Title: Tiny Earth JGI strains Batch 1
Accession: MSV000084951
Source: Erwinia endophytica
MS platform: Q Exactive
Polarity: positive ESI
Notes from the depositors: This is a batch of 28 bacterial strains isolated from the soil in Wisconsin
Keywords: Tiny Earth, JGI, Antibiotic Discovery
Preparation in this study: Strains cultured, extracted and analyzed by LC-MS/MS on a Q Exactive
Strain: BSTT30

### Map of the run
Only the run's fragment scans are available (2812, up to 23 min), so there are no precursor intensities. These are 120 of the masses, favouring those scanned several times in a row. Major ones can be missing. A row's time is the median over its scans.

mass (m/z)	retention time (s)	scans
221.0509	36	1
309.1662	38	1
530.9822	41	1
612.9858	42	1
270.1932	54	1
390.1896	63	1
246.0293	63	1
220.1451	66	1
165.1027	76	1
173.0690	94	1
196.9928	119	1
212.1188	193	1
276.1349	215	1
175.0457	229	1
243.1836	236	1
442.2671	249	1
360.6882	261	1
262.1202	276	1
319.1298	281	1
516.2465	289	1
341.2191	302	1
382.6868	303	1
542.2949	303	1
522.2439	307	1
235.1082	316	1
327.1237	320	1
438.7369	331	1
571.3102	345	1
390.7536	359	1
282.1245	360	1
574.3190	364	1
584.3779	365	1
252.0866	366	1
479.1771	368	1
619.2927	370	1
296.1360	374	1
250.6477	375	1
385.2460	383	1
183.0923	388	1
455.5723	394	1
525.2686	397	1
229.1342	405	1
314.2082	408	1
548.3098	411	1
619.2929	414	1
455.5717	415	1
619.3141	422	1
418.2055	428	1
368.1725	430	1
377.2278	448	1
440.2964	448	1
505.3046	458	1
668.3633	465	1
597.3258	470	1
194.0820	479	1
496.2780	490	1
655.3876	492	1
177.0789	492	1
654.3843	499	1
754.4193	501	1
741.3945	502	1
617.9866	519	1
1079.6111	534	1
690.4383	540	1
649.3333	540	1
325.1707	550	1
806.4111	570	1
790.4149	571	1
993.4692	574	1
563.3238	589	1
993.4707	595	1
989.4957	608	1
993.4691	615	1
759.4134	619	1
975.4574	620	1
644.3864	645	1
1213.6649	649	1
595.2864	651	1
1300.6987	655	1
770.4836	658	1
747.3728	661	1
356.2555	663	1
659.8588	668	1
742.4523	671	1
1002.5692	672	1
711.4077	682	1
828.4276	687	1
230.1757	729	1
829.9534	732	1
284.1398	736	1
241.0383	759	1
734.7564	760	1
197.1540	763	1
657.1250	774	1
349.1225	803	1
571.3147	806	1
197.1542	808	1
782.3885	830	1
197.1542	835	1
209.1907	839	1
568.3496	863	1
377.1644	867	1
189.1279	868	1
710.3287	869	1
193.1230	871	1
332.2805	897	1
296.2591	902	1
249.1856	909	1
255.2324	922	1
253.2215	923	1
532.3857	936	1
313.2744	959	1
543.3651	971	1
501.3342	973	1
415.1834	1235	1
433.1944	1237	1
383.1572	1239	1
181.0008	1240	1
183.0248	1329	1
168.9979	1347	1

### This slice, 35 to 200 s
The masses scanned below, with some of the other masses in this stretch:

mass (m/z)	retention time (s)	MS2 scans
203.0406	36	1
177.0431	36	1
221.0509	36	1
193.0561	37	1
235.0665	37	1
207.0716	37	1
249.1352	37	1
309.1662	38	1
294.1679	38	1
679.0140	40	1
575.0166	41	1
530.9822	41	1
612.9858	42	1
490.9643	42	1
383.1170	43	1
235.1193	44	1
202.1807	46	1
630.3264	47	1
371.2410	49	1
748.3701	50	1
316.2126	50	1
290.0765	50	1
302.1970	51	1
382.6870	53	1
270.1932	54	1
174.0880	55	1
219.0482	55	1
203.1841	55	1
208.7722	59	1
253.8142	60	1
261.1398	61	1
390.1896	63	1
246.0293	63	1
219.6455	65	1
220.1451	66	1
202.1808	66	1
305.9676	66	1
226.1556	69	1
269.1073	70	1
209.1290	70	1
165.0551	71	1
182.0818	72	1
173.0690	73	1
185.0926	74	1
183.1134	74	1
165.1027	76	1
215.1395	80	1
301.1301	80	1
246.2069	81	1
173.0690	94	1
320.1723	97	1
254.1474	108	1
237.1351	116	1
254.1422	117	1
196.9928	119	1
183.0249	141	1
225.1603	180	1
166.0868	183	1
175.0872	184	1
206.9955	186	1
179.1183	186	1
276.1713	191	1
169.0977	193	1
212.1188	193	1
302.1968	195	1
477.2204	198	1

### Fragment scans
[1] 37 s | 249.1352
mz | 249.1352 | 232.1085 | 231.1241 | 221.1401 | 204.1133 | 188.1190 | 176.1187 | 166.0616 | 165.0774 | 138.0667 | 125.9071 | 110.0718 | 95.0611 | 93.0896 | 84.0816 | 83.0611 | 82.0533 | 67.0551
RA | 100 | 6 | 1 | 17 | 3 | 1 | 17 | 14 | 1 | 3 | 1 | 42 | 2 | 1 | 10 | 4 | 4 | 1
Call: Ion formula C12H17N4O2+; adduct and structure open. Estimated probability 1.00.
Annotated peaks:
  83.0611 C4H7N2+
  84.0816 C5H10N+
  110.0718 C5H8N3+
  138.0667 C6H8N3O+
  166.0616 C7H8N3O2+ (C5H9N lost)
  176.1187 C10H14N3+ (C2H3NO2 lost)
  204.1133 C11H14N3O+ (CH3NO lost)
  232.1085 C12H14N3O2+ (NH3 lost)
  249.1352 precursor

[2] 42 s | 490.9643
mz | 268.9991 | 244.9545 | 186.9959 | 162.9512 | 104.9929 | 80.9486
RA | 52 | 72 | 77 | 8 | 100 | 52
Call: Likely salt cluster ion: C10H15O10ClNa7+. Estimated probability 0.83.

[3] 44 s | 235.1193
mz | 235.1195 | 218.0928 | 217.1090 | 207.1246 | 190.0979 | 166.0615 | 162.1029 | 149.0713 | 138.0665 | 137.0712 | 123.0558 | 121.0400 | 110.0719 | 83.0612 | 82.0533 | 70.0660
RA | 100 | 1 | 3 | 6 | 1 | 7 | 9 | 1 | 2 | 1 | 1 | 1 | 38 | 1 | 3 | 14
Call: Cyclo(his-pro), C11H14N4O2, [M+H]+, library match (level 2). SMILES C1CC2C(=O)NC(Cc3cnc[nH]3)C(=O)N2C1. (Organic acids and derivatives / Carboxylic acids and derivatives).
Annotated peaks:
  70.0660 C4H8N+
  110.0719 C5H8N3+
  138.0665 C6H8N3O+ (C5H7NO lost)
  162.1029 C9H12N3+ (C2H3NO2 lost)
  166.0615 C7H8N3O2+ (C4H7N lost)
  190.0979 C10H12N3O+ (CH3NO lost)
  207.1246 C10H15N4O+ (CO lost)
  217.1090 C11H13N4O+ (H2O lost)
  235.1195 precursor

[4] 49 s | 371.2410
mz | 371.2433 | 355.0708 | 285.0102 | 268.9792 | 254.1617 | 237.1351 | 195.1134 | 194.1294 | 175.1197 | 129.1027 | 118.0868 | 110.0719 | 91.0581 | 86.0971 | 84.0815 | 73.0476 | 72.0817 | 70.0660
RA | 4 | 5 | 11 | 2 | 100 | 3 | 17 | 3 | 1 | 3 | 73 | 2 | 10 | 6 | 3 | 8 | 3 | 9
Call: Small ions: 118.0868 C5H12NO2+, 86.0971 C5H12N+. Formula: undetermined. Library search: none.

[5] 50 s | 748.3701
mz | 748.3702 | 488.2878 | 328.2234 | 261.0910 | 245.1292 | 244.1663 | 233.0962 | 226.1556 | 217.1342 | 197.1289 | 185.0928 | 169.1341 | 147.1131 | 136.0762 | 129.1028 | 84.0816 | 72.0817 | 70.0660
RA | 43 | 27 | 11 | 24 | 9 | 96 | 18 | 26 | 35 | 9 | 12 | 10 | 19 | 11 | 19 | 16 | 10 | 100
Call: C35H54N7O9S+; most likely C35H53N7O9S as [M+H]+. No structure assigned. Estimated probability 0.82.
Candidates for C35H53N7O9S [M+H]+, with the chance of each:
  CSCCC(NC(=O)C(N)CCC(=O)O)C(=O)N1CCCC1C(=O)NC(Cc1ccccc1)C(=O)N1CCCC1C(=O)NC(CCCCN)C(=O)O: 0.49
  none of these: 0.51
Annotated peaks:
  70.0660 C4H8N+
  72.0817 C4H10N+
  84.0816 C5H10N+
  129.1028 C6H13N2O+
  136.0762 C8H10NO+
  147.1131 C6H15N2O2+
  169.1341 C9H17N2O+
  185.0928 C8H13N2O3+
  197.1289 C10H17N2O2+
  217.1342 C13H17N2O+
  226.1556 C11H20N3O2+
  244.1663 C11H22N3O3+
  245.1292 C14H17N2O2+
  328.2234 C16H30N3O4+
  748.3702 precursor

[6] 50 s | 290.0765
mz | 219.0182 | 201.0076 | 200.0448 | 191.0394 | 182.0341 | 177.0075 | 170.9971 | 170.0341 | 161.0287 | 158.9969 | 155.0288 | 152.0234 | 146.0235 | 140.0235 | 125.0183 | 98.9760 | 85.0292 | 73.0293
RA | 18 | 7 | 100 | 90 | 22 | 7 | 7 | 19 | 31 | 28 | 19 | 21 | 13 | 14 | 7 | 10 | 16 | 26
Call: Small ions: 85.0292 C4H5O2+. Formula: undetermined. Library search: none.

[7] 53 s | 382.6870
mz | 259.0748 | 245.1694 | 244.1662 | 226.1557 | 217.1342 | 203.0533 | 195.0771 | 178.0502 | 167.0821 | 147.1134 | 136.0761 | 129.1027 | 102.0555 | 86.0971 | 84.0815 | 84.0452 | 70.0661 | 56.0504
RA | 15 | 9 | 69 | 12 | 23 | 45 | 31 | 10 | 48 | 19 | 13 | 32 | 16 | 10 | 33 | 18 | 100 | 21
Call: Small ions: 167.0821 C8H11N2O2+, 147.1134 C6H15N2O2+, 136.0761 C8H10NO+, 129.1027 C6H13N2O+, 102.0555 C4H8NO2+, 86.0971 C5H12N+, 84.0815 C5H10N+, 84.0452 C4H6NO+. Formula: undetermined. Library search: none.

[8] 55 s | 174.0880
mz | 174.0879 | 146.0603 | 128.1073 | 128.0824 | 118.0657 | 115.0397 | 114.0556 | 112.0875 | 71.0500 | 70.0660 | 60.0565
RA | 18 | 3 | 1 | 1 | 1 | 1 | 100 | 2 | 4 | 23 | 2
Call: Tentatively 2-oxoarginine, N=C(N)NCCCC(=O)C(=O)O (C6H11N3O3, [M+H]+). Estimated probability 0.70. Likely class: Carboxylic acids and derivatives.
Candidates for C6H11N3O3 [M+H]+, with the chance of each:
  2-oxoarginine, N=C(N)NCCCC(=O)C(=O)O: 0.70
  none of these: 0.30
Annotated peaks:
  70.0660 C4H8N+
  71.0500 C4H7O+
  114.0556 C5H8NO2+ (CH4N2O lost)
  174.0879 precursor

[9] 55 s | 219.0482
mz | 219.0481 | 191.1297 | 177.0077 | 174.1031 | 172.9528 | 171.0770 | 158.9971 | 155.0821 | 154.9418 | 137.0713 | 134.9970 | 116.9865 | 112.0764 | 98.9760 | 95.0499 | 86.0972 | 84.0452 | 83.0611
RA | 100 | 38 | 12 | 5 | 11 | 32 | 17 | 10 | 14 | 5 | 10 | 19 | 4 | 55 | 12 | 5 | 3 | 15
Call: Ion formula C12H11O2S+; adduct and structure open. This scan alone may not settle the call. Some main peaks are unassigned, so the spectrum may be mixed.

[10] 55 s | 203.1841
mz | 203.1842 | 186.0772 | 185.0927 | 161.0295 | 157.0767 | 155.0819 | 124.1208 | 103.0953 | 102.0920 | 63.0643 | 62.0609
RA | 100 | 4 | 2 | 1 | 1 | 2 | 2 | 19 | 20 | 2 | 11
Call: Ion formula C11H24NO2+; adduct and structure open. Estimated probability 0.98. Likely class: Piperidines. The selected precursor is its M+1 isotope peak.

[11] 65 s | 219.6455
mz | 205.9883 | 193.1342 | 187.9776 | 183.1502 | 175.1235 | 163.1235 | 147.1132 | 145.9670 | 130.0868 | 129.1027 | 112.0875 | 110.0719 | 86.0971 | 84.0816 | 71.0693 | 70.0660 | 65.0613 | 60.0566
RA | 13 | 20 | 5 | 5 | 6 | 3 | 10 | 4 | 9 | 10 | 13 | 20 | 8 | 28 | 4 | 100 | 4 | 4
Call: Formula: undetermined. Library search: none.

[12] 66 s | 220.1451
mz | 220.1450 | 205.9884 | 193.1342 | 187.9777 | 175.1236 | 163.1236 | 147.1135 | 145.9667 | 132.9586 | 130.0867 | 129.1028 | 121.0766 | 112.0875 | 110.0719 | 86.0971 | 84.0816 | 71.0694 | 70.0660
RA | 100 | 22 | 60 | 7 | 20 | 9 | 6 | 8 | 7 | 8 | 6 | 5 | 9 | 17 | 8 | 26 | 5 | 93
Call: C12H18N3O+; most likely C12H17N3O as [M+H]+. No structure assigned. Estimated probability 0.76.
Annotated peaks:
  70.0660 C4H8N+
  84.0816 C5H10N+
  86.0971 C5H12N+
  110.0719 C5H8N3+
  112.0875 C5H10N3+
  121.0766 C7H9N2+ (C5H9NO lost)
  129.1028 C6H13N2O+ (C6H5N lost)
  163.1236 C10H15N2+ (C2H3NO lost)
  175.1236 C11H15N2+ (CH3NO lost)
  193.1342 C11H17N2O+ (HCN lost)
  220.1450 precursor

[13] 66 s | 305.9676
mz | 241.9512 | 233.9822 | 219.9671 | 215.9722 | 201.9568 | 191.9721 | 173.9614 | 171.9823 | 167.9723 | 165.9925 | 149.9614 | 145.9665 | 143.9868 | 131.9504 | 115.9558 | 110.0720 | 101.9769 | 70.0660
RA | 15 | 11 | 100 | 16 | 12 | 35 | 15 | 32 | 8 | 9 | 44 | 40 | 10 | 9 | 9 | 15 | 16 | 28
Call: Reads as inorganic or metal-containing ion. Estimated probability 0.65.

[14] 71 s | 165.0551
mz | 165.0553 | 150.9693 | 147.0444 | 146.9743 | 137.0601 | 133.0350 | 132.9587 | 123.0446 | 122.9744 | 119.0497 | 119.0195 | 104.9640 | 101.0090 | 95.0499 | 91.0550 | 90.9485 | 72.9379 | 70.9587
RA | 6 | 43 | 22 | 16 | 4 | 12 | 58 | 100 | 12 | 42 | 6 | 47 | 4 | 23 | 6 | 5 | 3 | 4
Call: Ion formula C9H9O3+; adduct and structure open.

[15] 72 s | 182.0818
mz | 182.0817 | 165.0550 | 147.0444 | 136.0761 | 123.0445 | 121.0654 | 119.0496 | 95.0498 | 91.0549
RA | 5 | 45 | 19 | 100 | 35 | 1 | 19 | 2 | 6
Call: Tyrosine, C9H11NO3, [M+H]+, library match (level 2). SMILES NC(Cc1ccc(O)cc1)C(=O)O A positional isomer or stereoisomer could give the same spectrum. Belongs to Organic acids and derivatives / Carboxylic acids and derivatives.
Annotated peaks:
  91.0549 C7H7+ (C2H5NO3 lost)
  95.0498 C6H7O+ (C3H5NO2 lost)
  119.0496 C8H7O+ (CH5NO2 lost)
  121.0654 C8H9O+ (CH3NO2 lost)
  123.0445 C7H7O2+ (C2H5NO lost)
  136.0761 C8H10NO+ (CH2O2 lost)
  147.0444 C9H7O2+ (H2O + NH3 lost)
  165.0550 C9H9O3+ (NH3 lost)
  182.0817 precursor

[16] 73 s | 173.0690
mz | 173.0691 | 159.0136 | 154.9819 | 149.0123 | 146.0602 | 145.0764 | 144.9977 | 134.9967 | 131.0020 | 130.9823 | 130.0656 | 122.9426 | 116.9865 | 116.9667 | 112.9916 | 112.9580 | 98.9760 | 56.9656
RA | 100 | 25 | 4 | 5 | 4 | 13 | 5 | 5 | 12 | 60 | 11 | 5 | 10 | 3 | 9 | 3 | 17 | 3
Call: Formula: undetermined. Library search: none.

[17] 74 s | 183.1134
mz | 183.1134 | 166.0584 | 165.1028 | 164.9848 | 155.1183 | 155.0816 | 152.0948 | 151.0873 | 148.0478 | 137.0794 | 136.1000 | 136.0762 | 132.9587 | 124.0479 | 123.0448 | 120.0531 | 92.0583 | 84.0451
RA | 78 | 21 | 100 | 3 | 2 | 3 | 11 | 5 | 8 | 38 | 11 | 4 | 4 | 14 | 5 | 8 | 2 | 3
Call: Ion formula probably C9H15N2O2+. Estimated probability 0.51.
Annotated peaks:
  123.0448 C7H7O2+ (C2H8N2 lost)
  136.1000 C8H12N2+•
  151.0873 C8H11N2O+ (CH4O lost)
  152.0948 C8H12N2O+•
  165.1028 C9H13N2O+ (H2O lost)
  183.1134 precursor

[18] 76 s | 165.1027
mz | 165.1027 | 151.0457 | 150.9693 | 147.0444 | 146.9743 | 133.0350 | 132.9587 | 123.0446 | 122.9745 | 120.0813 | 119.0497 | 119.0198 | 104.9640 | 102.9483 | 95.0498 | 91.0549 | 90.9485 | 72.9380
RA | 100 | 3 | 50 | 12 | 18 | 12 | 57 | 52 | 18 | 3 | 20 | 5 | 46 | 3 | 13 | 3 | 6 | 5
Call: Ion formula probably C9H13N2O+. Some main peaks are unassigned, so the spectrum may be mixed.

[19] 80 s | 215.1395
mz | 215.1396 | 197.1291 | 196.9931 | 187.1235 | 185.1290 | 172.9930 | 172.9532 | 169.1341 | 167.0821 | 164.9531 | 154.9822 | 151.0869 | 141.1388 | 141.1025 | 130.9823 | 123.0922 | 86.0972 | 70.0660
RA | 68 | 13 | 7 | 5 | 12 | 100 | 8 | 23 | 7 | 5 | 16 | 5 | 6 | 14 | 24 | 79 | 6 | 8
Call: C10H19N2O3+; most likely C10H18N2O3 as [M+H]+. No structure assigned. Estimated probability 0.70.
Annotated peaks:
  70.0660 C4H8N+
  86.0972 C5H12N+
  123.0922 C7H11N2+ (C3H8O3 lost)
  141.1025 C7H13N2O+ (C3H6O2 lost)
  141.1388 C8H17N2+ (C2H2O3 lost)
  151.0869 C8H11N2O+
  167.0821 C8H11N2O2+
  169.1341 C9H17N2O+ (CH2O2 lost)
  185.1290 C9H17N2O2+ (CH2O lost)
  197.1291 C10H17N2O2+ (H2O lost)
  215.1396 precursor

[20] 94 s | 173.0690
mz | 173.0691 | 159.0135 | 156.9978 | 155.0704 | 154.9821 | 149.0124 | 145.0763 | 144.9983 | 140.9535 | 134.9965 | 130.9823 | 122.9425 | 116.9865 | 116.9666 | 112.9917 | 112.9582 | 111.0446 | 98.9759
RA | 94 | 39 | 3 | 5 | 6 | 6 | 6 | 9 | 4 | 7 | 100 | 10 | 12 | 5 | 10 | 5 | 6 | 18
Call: Small ions: 111.0446 C6H7O2+. Formula: undetermined. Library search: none.

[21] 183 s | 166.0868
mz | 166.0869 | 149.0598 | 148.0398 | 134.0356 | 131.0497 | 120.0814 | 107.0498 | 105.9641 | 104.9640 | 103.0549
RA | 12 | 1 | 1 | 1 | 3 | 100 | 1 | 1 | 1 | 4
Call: [M+H]+ of Phenylalanine (C9H11NO2); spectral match. c1ccccc1CC(N)C(=O)O. Class: Carboxylic acids and derivatives.
Annotated peaks:
  103.0549 C8H7+ (CH5NO2 lost)
  107.0498 C7H7O+ (C2H5NO lost)
  120.0814 C8H10N+ (CH2O2 lost)
  131.0497 C9H7O+ (H2O + NH3 lost)
  149.0598 C9H9O2+ (NH3 lost)
  166.0869 precursor

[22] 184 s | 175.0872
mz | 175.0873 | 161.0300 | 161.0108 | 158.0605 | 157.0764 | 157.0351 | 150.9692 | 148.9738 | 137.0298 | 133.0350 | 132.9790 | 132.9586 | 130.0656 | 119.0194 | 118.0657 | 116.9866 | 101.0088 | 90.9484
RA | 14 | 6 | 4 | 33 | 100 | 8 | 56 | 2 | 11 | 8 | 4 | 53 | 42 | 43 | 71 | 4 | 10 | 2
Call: Ion formula C10H11N2O+; adduct and structure open. May be an in-source fragment. Estimated probability 0.92.
Annotated peaks:
  118.0657 C8H8N+ (C2H3NO lost)
  130.0656 C9H8N+ (CH3NO lost)
  157.0764 C10H9N2+ (H2O lost)
  158.0605 C10H8NO+ (NH3 lost)
  175.0873 precursor

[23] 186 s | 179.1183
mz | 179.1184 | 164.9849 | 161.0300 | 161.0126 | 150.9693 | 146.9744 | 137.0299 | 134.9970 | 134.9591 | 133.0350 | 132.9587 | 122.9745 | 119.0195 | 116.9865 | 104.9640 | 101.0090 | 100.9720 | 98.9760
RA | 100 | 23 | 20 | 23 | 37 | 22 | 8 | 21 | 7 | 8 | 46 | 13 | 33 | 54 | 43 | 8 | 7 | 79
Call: Ion formula probably C10H15N2O+. Some main peaks are unassigned, so the spectrum may be mixed.

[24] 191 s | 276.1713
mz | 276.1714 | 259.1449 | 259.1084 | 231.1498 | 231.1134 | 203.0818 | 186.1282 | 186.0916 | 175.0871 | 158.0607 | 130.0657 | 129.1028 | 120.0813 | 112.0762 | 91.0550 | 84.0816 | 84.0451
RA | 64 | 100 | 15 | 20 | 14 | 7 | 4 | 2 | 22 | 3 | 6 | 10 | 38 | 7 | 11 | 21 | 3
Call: Ion formula probably C15H22N3O2+. Estimated probability 0.58.
Candidates for C15H21N3O2 [M+H]+, with the chance of each:
  3-(4-aminobutyl)-6-benzylpiperazine-2,5-dione, NCCCCC1NC(=O)C(Cc2ccccc2)NC1=O: 0.38
  none of these: 0.62
Annotated peaks:
  84.0816 C5H10N+
  91.0550 C7H7+
  112.0762 C6H10NO+
  120.0813 C8H10N+
  129.1028 C6H13N2O+
  130.0657 C9H8N+
  175.0871 C10H11N2O+
  186.1282 C13H16N+ (C2H6N2O2 lost)
  203.0818 C11H11N2O2+ (C4H11N lost)
  231.1134 C13H15N2O2+ (C2H7N lost)
  231.1498 C14H19N2O+ (CH3NO lost)
  259.1449 C15H19N2O2+ (NH3 lost)
  276.1714 precursor

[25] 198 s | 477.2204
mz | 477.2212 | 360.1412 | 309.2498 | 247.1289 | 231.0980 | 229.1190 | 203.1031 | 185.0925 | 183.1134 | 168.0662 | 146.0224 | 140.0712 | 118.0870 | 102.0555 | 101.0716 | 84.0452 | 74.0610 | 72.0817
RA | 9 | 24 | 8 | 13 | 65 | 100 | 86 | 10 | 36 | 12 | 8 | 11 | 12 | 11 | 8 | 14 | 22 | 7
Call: C19H33N4O10+; most likely C19H32N4O10 as [M+H]+. No structure assigned. Estimated probability 0.97. Likely class: Polypeptides.
Candidates for C19H32N4O10 [M+H]+, with the chance of each:
  CC(C)C(NC(=O)C(CCC(=O)O)NC(=O)C(CCC(=O)O)NC(=O)C(N)C(C)O)C(=O)O (in silico): 0.16
  none of these: 0.84
Annotated peaks:
  72.0817 C4H10N+
  74.0610 C3H8NO+
  84.0452 C4H6NO+
  101.0716 C4H9N2O+
  102.0555 C4H8NO2+
  118.0870 C5H12NO2+
  140.0712 C7H10NO2+
  168.0662 C8H10NO3+
  183.1134 C9H15N2O2+
  185.0925 C8H13N2O3+
  203.1031 C8H15N2O4+
  229.1190 C10H17N2O4+
  231.0980 C9H15N2O5+
  247.1289 C10H19N2O5+
  360.1412 C14H22N3O8+
  477.2212 precursor

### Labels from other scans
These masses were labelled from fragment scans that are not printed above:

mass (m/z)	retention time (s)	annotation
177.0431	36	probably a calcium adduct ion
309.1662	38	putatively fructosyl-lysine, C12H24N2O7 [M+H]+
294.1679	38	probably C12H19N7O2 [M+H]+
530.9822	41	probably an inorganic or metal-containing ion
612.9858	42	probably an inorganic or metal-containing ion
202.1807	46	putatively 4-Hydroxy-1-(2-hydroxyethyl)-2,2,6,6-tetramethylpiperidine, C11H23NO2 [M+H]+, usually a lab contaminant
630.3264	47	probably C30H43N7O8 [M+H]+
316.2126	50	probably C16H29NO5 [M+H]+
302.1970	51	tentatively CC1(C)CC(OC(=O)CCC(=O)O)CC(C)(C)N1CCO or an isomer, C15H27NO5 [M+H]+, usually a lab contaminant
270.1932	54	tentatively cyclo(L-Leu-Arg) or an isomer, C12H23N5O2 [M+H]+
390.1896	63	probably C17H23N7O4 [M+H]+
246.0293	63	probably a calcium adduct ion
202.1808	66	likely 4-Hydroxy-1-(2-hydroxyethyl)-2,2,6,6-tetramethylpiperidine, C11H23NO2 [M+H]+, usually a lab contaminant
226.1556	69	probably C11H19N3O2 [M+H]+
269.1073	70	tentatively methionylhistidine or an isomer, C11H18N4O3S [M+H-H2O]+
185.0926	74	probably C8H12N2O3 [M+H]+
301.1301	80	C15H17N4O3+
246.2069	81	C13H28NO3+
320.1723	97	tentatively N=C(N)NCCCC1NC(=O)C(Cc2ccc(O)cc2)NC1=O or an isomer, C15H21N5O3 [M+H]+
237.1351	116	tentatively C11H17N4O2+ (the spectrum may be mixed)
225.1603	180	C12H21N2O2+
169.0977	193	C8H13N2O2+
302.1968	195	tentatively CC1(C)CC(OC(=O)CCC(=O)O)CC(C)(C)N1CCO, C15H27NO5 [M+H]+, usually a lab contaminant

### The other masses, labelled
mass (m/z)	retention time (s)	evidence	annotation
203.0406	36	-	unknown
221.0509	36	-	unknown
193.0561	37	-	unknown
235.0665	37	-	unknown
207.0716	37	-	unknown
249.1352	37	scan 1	C12H17N4O2+
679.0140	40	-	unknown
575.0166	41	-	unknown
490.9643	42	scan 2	probably a salt cluster ion
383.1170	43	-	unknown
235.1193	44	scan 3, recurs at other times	putatively Cyclo(his-pro), C11H14N4O2 [M+H]+ (perhaps background, or a peak's tail)
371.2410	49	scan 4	unknown
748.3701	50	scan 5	probably C35H53N7O9S [M+H]+
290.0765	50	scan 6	unknown
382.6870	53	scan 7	unknown
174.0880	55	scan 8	tentatively 2-oxoarginine, C6H11N3O3 [M+H]+
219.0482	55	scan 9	probably C12H11O2S+ (the spectrum may be mixed)
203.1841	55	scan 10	perhaps an isotope peak of C11H24NO2+
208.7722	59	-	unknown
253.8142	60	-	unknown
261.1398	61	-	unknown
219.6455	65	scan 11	unknown
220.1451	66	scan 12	probably C12H17N3O [M+H]+
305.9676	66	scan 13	probably an inorganic or metal-containing ion
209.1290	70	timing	probably [M+H-NH3]+ of the molecule that gives 226.1556 (C11H19N3O2)
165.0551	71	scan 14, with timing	probably [M+H-NH3]+ of the molecule that gives 182.0818 (putatively Tyrosine)
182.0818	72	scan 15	putatively Tyrosine, C9H11NO3 [M+H]+
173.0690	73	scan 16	unknown
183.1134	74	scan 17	tentatively C9H15N2O2+
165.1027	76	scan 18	tentatively C9H13N2O+ (the spectrum may be mixed)
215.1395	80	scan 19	probably C10H18N2O3 [M+H]+
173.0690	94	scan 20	unknown
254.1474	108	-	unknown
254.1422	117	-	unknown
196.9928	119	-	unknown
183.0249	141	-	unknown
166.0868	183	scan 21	putatively Phenylalanine, C9H11NO2 [M+H]+
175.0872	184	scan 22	probably C10H11N2O+
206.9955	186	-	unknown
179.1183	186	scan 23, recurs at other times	tentatively C10H15N2O+ (the spectrum may be mixed) (perhaps background, or a peak's tail)
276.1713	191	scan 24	tentatively C15H22N3O2+
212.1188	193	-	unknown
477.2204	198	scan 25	probably C19H32N4O10 [M+H]+

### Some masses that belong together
- At 69 s, 2 masses probably come from one molecule, C11H19N3O2: 226.1556 [M+H]+ and 209.1290 [M+H-NH3]+.
- At 72 s, 2 masses probably come from one molecule, putatively Tyrosine (C9H11NO3): 182.0818 [M+H]+ and 165.0551 [M+H-NH3]+.